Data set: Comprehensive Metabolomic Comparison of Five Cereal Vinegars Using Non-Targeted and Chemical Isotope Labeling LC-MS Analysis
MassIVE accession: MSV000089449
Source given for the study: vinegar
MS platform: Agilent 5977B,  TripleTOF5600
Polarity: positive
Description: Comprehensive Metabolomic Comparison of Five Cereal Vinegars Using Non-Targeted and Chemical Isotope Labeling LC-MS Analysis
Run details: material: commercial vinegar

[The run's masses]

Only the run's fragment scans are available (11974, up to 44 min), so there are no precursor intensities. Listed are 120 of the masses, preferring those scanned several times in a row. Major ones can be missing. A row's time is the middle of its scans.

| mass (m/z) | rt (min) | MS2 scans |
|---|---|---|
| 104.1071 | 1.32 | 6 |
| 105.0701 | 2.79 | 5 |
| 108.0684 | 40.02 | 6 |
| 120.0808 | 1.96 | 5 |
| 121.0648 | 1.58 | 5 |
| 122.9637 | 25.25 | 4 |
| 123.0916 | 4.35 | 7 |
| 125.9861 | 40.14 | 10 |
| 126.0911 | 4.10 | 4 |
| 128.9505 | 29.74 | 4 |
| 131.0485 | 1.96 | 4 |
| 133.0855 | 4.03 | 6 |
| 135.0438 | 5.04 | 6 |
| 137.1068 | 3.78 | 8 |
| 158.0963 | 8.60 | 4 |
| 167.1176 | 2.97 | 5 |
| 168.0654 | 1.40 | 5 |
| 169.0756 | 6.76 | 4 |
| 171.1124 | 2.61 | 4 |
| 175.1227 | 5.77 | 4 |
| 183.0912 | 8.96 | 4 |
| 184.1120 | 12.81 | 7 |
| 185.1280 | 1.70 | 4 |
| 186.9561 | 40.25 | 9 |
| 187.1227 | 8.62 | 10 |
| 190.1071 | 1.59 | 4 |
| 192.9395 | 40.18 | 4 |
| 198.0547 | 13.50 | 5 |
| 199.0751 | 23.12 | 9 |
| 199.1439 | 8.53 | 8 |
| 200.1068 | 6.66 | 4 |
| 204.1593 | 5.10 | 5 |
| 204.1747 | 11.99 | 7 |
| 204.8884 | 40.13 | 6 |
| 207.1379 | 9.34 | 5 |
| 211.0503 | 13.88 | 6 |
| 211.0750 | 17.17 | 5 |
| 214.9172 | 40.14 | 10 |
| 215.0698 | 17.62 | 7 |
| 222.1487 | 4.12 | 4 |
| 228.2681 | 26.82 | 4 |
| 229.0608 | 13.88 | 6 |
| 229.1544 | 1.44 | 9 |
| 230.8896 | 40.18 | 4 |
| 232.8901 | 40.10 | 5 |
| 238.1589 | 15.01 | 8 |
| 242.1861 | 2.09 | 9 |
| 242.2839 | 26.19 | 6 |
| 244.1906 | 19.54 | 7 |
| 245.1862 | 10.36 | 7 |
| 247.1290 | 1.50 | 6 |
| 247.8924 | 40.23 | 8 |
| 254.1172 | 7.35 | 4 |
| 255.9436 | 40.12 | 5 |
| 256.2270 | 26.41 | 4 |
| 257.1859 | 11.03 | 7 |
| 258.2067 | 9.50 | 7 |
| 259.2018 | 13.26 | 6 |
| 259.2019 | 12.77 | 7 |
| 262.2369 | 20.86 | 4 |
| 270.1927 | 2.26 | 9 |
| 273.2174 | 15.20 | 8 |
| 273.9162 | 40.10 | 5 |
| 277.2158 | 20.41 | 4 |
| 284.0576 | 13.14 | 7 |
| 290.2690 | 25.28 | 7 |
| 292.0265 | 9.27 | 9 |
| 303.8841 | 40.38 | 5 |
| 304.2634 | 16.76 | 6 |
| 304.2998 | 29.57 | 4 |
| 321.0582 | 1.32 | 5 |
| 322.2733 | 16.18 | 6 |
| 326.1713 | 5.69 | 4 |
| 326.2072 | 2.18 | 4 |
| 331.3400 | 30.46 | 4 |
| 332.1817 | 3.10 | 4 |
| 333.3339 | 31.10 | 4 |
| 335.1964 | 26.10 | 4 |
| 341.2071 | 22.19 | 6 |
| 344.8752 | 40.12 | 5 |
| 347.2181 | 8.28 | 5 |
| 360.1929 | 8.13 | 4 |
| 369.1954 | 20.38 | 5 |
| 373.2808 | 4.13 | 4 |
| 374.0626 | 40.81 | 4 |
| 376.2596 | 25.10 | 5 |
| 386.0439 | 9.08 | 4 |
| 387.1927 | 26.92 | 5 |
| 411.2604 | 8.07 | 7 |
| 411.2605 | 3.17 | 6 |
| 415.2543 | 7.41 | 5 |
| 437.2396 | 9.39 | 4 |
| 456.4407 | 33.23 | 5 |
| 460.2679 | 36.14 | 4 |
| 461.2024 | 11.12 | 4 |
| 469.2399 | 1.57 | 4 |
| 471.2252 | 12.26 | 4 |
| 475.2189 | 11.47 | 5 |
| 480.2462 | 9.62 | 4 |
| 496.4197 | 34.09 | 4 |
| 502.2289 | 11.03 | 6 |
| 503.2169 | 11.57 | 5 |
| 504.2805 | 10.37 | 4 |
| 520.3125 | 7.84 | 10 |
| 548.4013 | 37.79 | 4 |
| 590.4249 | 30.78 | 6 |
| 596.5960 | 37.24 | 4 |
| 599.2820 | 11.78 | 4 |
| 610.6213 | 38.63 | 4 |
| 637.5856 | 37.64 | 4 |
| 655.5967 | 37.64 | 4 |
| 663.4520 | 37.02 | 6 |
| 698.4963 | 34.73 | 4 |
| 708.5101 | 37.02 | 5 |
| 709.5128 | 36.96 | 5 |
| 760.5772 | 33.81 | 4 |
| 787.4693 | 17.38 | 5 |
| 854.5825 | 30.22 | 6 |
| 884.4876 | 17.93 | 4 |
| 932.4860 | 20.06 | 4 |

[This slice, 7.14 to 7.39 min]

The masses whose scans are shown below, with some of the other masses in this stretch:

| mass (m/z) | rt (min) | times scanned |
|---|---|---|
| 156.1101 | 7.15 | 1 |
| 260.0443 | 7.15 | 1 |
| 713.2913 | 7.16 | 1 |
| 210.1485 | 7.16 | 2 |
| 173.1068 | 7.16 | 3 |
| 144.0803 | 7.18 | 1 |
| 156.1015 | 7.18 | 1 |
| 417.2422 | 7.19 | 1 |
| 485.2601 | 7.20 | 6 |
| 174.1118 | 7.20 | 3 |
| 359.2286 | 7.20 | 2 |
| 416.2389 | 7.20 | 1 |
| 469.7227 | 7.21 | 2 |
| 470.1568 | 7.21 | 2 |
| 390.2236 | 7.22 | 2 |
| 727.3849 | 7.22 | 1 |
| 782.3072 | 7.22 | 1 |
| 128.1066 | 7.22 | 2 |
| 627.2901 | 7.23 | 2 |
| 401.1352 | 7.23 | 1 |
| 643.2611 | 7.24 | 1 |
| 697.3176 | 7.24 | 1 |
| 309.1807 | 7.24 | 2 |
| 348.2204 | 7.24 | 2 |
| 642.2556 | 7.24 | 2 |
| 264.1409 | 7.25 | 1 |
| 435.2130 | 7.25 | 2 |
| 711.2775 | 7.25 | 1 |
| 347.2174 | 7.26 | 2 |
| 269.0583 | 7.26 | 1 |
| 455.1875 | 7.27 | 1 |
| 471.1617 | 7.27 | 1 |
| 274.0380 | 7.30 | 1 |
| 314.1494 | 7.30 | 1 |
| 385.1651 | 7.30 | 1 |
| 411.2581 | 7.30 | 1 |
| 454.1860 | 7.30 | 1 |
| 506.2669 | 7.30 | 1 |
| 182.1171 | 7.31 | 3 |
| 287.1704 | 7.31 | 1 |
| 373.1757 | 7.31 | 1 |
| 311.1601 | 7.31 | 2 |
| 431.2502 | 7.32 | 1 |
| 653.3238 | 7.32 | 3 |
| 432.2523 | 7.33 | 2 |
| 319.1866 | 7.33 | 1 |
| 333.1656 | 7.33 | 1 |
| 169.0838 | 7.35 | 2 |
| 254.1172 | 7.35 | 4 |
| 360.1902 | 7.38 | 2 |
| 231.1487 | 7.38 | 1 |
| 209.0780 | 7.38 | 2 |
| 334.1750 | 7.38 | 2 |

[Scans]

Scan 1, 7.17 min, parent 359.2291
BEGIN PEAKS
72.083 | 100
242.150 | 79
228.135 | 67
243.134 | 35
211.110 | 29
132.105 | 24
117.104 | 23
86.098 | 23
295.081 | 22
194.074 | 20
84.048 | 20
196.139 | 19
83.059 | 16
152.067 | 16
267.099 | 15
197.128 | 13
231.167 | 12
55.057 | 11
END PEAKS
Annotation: Best ion formula, uncertain: C16H31N4O5+. The call may need more than this one scan.

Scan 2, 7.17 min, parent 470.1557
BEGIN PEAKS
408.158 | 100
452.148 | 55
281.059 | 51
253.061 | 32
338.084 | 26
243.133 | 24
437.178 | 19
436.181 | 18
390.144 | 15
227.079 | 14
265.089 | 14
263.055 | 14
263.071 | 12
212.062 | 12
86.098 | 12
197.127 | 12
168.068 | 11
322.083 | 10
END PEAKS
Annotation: Formula only (level 4): ion C22H22F2N7OS+; adduct uncertain.
Peaks:
  197.127 C8H15N5O+•
  253.061 C12H11F2N2S+
  281.059 C13H6FN6O+ (loss of C9H16FNS)
  408.158 C20H22N7OS+ (loss of C2F2)
  437.178 C22H21F2N7O+•
  452.148 C22H20F2N7S+ (loss of H2O)

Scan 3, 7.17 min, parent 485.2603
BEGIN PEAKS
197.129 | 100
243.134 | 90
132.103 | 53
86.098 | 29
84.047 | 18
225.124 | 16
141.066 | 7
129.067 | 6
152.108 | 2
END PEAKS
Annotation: Best ion formula, uncertain: C22H37N4O8+. Likely class: Carboxylic acids and derivatives.
Peaks:
  129.067 C5H9N2O2+
  132.103 C6H14NO2+
  141.066 C6H9N2O2+
  197.129 C10H17N2O2+
  225.124 C11H17N2O3+
  243.134 C11H19N2O4+

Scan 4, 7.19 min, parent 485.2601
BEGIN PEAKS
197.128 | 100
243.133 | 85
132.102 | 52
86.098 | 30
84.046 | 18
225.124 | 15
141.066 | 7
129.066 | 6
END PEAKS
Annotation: Best ion formula, uncertain: C22H37N4O8+. Likely class: Carboxylic acids and derivatives.
Peaks:
  129.066 C5H9N2O2+
  132.102 C6H14NO2+
  141.066 C6H9N2O2+
  197.128 C10H17N2O2+
  225.124 C11H17N2O3+
  243.133 C11H19N2O4+

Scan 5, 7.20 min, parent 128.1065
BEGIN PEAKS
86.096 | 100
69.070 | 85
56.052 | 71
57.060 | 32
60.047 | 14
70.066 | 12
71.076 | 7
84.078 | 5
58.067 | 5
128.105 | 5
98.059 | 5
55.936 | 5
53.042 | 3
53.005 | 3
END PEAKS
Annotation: Ion formula C7H14NO+; adduct and structure open.
Peaks:
  69.070 C5H9+ (loss of C2H5NO)
  70.066 C4H8N+ (loss of C3H6O)
  86.096 C5H12N+ (loss of C2H2O)

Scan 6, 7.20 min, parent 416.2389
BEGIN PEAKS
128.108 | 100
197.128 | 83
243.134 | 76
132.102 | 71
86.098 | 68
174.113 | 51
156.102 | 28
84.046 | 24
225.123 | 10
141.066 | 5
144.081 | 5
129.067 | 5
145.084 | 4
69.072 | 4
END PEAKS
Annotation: Ion C19H34N3O7+, likely [M+H]+ of C19H33N3O7; structure open.
Peaks:
  128.108 C7H14NO+
  129.067 C5H9N2O2+
  132.102 C6H14NO2+
  141.066 C6H9N2O2+
  144.081 C10H10N+
  156.102 C8H14NO2+
  174.113 C8H16NO3+
  197.128 C10H17N2O2+
  225.123 C11H17N2O3+ (loss of C8H17NO4)
  243.134 C11H19N2O4+ (loss of C8H15NO3)

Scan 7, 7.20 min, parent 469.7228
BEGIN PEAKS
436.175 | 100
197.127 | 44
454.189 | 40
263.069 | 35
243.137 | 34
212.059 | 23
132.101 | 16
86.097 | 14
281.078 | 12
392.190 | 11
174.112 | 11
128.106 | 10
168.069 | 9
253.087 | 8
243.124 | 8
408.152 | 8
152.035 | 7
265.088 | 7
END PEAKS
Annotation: Fragments with one fitting formula: 86.097 C5H12N+.

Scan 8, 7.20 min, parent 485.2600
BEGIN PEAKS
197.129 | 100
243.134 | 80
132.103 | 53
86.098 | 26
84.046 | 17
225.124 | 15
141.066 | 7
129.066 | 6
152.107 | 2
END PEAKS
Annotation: Best ion formula, uncertain: C22H37N4O8+. Likely class: Carboxylic acids and derivatives.
Peaks:
  129.066 C5H9N2O2+
  132.103 C6H14NO2+
  141.066 C6H9N2O2+
  197.129 C10H17N2O2+
  225.124 C11H17N2O3+
  243.134 C11H19N2O4+

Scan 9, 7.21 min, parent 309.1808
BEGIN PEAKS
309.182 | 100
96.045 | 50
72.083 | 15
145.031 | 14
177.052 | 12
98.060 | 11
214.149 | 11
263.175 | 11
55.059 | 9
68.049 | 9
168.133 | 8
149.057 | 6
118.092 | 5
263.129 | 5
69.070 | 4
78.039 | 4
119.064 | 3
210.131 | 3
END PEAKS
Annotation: Precursor loses CH2O2 to 263.175. Fragments with one fitting formula: 69.070 C5H9+. Tentative formulas, best first: C16H25N2O4+, score 0.40.

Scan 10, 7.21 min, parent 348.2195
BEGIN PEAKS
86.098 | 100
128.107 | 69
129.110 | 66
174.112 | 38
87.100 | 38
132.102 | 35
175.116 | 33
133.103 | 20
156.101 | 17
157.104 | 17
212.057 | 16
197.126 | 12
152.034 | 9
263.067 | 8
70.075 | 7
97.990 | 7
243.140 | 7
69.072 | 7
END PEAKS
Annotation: Best ion formula, uncertain: C16H31N2O6+. The selected precursor is its M+1 isotope peak.

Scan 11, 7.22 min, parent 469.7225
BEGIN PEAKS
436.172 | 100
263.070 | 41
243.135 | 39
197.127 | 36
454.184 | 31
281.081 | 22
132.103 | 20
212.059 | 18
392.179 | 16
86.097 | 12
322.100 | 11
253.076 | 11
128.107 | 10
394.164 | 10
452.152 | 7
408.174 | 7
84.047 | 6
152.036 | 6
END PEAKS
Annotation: Fragments with one fitting formula: 132.103 C6H14NO2+, 86.097 C5H12N+.

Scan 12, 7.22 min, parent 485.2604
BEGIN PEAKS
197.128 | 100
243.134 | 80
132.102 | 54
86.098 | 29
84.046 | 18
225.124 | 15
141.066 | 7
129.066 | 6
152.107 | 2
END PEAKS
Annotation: Best ion formula, uncertain: C22H37N4O8+. Likely class: Carboxylic acids and derivatives.
Peaks:
  86.098 C5H12N+
  129.066 C5H9N2O2+
  132.102 C6H14NO2+
  141.066 C6H9N2O2+
  197.128 C10H17N2O2+
  225.124 C11H17N2O3+
  243.134 C11H19N2O4+

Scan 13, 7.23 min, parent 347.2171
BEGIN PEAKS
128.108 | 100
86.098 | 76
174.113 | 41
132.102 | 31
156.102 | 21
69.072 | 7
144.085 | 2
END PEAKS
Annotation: Ion formula C16H31N2O6+; adduct and structure open. Likely class: Carboxylic acids and derivatives.
Peaks:
  128.108 C7H14NO+
  132.102 C6H14NO2+
  156.102 C8H14NO2+ (loss of C8H17NO4)
  174.113 C8H16NO3+ (loss of C8H15NO3)

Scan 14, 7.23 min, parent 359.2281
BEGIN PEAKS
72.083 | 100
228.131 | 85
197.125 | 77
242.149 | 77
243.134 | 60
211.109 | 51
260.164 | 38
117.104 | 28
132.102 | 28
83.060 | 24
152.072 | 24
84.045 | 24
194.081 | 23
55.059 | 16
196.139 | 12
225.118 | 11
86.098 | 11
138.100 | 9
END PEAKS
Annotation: Ion formula C16H31N4O5+; adduct and structure open. Likely class: Carboxylic acids and derivatives.
Peaks:
  83.060 C4H7N2+
  84.045 C4H6NO+
  132.102 C6H14NO2+
  152.072 C8H10NO2+
  194.081 C10H12NO3+
  197.125 C5H17N4O4+ (loss of C11H14O)
  211.109 C10H15N2O3+ (loss of C6H16N2O2)
  225.118 C6H17N4O5+ (loss of C10H14)
  242.149 C11H20N3O3+ (loss of C5H11NO2)
  243.134 C11H19N2O4+ (loss of C5H12N2O)

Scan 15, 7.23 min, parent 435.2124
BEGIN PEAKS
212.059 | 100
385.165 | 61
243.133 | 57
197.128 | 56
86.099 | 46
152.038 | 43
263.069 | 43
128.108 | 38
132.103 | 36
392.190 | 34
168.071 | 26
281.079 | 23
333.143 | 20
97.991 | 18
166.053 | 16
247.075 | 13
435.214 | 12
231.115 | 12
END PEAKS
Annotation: Fragments with one fitting formula: 132.103 C6H14NO2+, 128.108 C7H14NO+.

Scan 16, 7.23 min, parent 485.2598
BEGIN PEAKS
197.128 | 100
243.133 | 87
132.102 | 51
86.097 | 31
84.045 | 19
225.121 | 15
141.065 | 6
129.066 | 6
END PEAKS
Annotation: Best ion formula, uncertain: C22H37N4O8+. Likely class: Carboxylic acids and derivatives.
Peaks:
  84.045 C4H6NO+
  86.097 C5H12N+
  129.066 C5H9N2O2+
  132.102 C6H14NO2+
  141.065 C6H9N2O2+
  197.128 C10H17N2O2+
  243.133 C11H19N2O4+

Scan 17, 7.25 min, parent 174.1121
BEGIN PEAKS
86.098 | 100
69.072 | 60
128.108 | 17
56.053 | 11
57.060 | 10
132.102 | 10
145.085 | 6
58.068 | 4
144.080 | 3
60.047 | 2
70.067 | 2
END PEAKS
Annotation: Precursor loses CH2O2 to 128.108. Fragments with one fitting formula: 128.108 C7H14NO+.

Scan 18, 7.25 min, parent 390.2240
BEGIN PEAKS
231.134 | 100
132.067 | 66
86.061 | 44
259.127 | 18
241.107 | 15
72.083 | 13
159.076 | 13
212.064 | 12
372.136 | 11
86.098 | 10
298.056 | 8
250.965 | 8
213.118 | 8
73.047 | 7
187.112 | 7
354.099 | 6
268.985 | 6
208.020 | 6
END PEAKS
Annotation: Fragments with one fitting formula: 86.098 C5H12N+, 86.061 C4H8NO+.

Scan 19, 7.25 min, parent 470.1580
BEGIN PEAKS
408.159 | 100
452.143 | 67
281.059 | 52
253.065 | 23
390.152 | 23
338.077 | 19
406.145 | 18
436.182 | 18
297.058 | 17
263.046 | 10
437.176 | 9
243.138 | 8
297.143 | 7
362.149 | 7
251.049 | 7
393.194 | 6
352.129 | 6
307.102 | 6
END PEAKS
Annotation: Precursor loses CH2O2 + H2O to 406.145.

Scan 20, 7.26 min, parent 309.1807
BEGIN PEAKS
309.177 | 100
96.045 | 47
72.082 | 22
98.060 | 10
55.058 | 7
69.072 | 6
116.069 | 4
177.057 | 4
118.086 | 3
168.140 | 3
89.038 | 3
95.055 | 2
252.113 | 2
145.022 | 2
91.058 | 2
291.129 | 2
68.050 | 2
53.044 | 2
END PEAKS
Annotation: Fragments with one fitting formula: 118.086 C5H12NO2+, 96.045 C5H6NO+.

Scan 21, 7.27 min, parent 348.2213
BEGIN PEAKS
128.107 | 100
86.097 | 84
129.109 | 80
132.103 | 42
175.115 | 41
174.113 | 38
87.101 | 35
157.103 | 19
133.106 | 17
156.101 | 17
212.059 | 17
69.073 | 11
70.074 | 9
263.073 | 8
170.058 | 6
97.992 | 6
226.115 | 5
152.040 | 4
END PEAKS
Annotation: Ion formula C16H31N2O6+; adduct and structure open. The selected precursor is its M+1 isotope peak.

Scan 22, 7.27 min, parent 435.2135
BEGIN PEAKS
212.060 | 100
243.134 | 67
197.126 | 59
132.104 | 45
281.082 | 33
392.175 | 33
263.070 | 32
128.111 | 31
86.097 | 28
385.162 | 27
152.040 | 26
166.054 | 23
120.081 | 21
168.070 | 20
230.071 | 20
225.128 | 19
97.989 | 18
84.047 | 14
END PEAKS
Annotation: Fragments with one fitting formula: 120.081 C8H10N+, 86.097 C5H12N+.

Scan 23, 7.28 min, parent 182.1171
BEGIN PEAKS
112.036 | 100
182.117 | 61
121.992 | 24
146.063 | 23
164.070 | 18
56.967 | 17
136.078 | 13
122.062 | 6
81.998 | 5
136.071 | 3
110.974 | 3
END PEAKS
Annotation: Best ion formula, uncertain: C10H16NO2+. A better scan would help confirm this. Some main peaks are unassigned, so the spectrum may be mixed.

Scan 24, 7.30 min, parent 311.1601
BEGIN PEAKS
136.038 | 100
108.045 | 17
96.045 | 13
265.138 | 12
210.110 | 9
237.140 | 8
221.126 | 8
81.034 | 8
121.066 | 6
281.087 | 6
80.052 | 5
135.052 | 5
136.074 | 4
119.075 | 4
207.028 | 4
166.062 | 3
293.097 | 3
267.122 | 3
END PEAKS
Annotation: Fragments with one fitting formula: 121.066 C8H9O+, 81.034 C5H5O+.

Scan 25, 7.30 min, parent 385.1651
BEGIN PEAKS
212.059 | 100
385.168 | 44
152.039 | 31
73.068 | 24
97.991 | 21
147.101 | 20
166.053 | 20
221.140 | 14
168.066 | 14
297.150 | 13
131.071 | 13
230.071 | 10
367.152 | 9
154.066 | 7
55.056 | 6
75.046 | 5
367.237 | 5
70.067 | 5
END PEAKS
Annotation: Fragments with one fitting formula: 168.066 C8H10NO3+, 131.071 C6H11O3+.

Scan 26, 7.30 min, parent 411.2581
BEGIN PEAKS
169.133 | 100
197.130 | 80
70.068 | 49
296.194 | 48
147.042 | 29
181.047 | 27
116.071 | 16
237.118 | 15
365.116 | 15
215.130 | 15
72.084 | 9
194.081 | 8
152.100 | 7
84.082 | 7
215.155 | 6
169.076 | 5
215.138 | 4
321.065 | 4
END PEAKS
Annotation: Ion C20H35N4O5+, likely [M+H]+ of C20H34N4O5; structure open. Likely class: Polypeptides.
Structure candidates for C20H34N4O5 [M+H]+, most likely first:
  0.21 CC(C)C(N)C(=O)N1CCCC1C(=O)NC(C(=O)N1CCCC1C(=O)O)C(C)C (in silico)
  0.04 Pro-Val-Val-Pro, CC(C)C(NC(=O)C1CCCN1)C(=O)NC(C(=O)N1CCCC1C(=O)O)C(C)C
  0.75 something else
Peaks:
  116.071 C5H10NO2+
  169.076 C11H9N2+
  169.133 C9H17N2O+
  181.047 C7H7N3O3+•
  194.081 C10H12NO3+
  197.130 C10H17N2O2+
  215.130 C12H15N4+
  215.138 C10H19N2O3+ (loss of C10H16N2O2)
  215.155 C14H19N2+ (loss of C6H16N2O5)

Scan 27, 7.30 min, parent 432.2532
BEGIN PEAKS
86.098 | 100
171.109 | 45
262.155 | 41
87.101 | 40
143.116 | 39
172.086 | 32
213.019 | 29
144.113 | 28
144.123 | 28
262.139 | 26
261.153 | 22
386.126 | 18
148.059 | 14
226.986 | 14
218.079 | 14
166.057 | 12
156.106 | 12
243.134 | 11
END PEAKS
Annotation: Ion formula C19H35N4O7+; adduct and structure open. The selected precursor is its M+1 isotope peak.

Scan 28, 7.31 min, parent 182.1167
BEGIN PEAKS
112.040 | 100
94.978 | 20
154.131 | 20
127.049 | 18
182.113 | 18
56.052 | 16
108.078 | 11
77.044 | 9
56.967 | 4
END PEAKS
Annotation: Ion C10H16NO2+, likely [M+H]+ of C10H15NO2; structure open.
Peaks:
  112.040 C5H6NO2+ (loss of C5H10)

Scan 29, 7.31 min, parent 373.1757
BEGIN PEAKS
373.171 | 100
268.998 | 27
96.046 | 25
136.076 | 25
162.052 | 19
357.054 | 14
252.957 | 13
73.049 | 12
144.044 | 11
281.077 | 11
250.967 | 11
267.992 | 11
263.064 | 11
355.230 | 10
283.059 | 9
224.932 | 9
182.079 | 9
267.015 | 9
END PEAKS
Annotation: Unknown.

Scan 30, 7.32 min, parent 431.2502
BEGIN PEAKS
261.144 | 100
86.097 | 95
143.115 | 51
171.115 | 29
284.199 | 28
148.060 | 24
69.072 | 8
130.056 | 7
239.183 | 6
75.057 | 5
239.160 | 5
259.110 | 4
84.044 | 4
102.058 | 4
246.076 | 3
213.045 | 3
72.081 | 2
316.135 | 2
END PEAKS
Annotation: Ion C19H35N4O7+, likely [M+H]+ of C19H34N4O7; structure open.
Structure candidates for C19H34N4O7 [M+H]+, most likely first:
  0.08 CCC(C)C(NC(=O)CN)C(=O)NC(C(=O)NC(CCC(=O)O)C(=O)O)C(C)CC (in silico)
  0.04 CCC(C)C(NC(=O)CN)C(=O)NC(CC(C)C)C(=O)NC(CCC(=O)O)C(=O)O (in silico)
  0.04 CC(C)CC(N)C(=O)NCC(=O)NC(CC(C)C)C(=O)NC(CCC(=O)O)C(=O)O
  0.84 something else
Peaks:
  84.044 C4H6NO+
  86.097 C5H12N+
  148.060 C5H10NO4+
  239.160 C9H23N2O5+ (loss of C10H12N2O2)
  261.144 C11H21N2O5+ (loss of C8H14N2O2)

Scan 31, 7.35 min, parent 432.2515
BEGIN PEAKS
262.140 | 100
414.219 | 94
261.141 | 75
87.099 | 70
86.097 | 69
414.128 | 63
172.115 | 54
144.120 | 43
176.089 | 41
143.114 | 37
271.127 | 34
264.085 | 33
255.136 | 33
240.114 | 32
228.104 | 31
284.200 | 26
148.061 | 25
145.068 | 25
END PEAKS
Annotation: Best ion formula, uncertain: C19H35N4O7+. The selected precursor is its M+1 isotope peak.

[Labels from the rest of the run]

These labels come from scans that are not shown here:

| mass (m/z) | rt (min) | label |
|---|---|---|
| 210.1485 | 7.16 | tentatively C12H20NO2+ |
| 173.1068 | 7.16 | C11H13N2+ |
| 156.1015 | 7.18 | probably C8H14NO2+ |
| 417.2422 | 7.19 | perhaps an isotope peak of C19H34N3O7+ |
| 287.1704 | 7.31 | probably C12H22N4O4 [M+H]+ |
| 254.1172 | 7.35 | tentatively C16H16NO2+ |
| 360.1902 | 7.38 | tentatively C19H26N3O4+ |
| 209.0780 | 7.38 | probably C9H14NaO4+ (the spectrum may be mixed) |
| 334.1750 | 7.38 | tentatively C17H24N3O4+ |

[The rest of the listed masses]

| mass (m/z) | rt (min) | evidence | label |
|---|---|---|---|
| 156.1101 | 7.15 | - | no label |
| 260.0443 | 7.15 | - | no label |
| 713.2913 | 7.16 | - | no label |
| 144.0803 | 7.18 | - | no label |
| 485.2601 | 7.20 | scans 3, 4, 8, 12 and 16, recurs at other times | tentatively C22H37N4O8+ (perhaps background, or a peak's tail) |
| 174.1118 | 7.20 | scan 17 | no label |
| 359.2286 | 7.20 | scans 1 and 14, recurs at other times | tentatively C16H31N4O5+ (perhaps background, or a peak's tail) |
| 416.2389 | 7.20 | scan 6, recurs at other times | probably C19H33N3O7 [M+H]+ (perhaps background, or a peak's tail) |
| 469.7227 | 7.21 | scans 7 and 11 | no label |
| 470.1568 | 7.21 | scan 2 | C22H22F2N7OS+ |
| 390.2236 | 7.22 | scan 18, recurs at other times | no label (perhaps background, or a peak's tail) |
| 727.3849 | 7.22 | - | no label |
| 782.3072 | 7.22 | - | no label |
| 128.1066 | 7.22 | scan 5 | C7H14NO+ |
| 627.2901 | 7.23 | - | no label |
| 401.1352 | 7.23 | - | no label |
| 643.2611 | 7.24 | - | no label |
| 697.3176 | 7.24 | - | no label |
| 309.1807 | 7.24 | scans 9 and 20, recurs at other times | no label (perhaps background, or a peak's tail) |
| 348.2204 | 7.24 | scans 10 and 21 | perhaps an isotope peak of C16H31N2O6+ |
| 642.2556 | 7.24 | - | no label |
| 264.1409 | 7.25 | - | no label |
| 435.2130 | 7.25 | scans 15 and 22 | no label |
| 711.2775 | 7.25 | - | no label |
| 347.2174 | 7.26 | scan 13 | C16H31N2O6+ |
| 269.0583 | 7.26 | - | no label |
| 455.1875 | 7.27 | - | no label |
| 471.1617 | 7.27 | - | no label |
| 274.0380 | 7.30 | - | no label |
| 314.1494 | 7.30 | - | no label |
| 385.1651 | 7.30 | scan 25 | no label |
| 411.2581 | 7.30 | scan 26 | probably C20H34N4O5 [M+H]+ |
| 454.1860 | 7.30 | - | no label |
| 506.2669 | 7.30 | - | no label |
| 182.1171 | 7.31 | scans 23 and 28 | probably C10H15NO2 [M+H]+ |
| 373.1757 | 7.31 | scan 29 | no label |
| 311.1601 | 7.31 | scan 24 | no label |
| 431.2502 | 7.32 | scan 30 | probably C19H34N4O7 [M+H]+ |
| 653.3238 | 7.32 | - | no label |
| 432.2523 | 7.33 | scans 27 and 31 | perhaps an isotope peak of C19H35N4O7+ |
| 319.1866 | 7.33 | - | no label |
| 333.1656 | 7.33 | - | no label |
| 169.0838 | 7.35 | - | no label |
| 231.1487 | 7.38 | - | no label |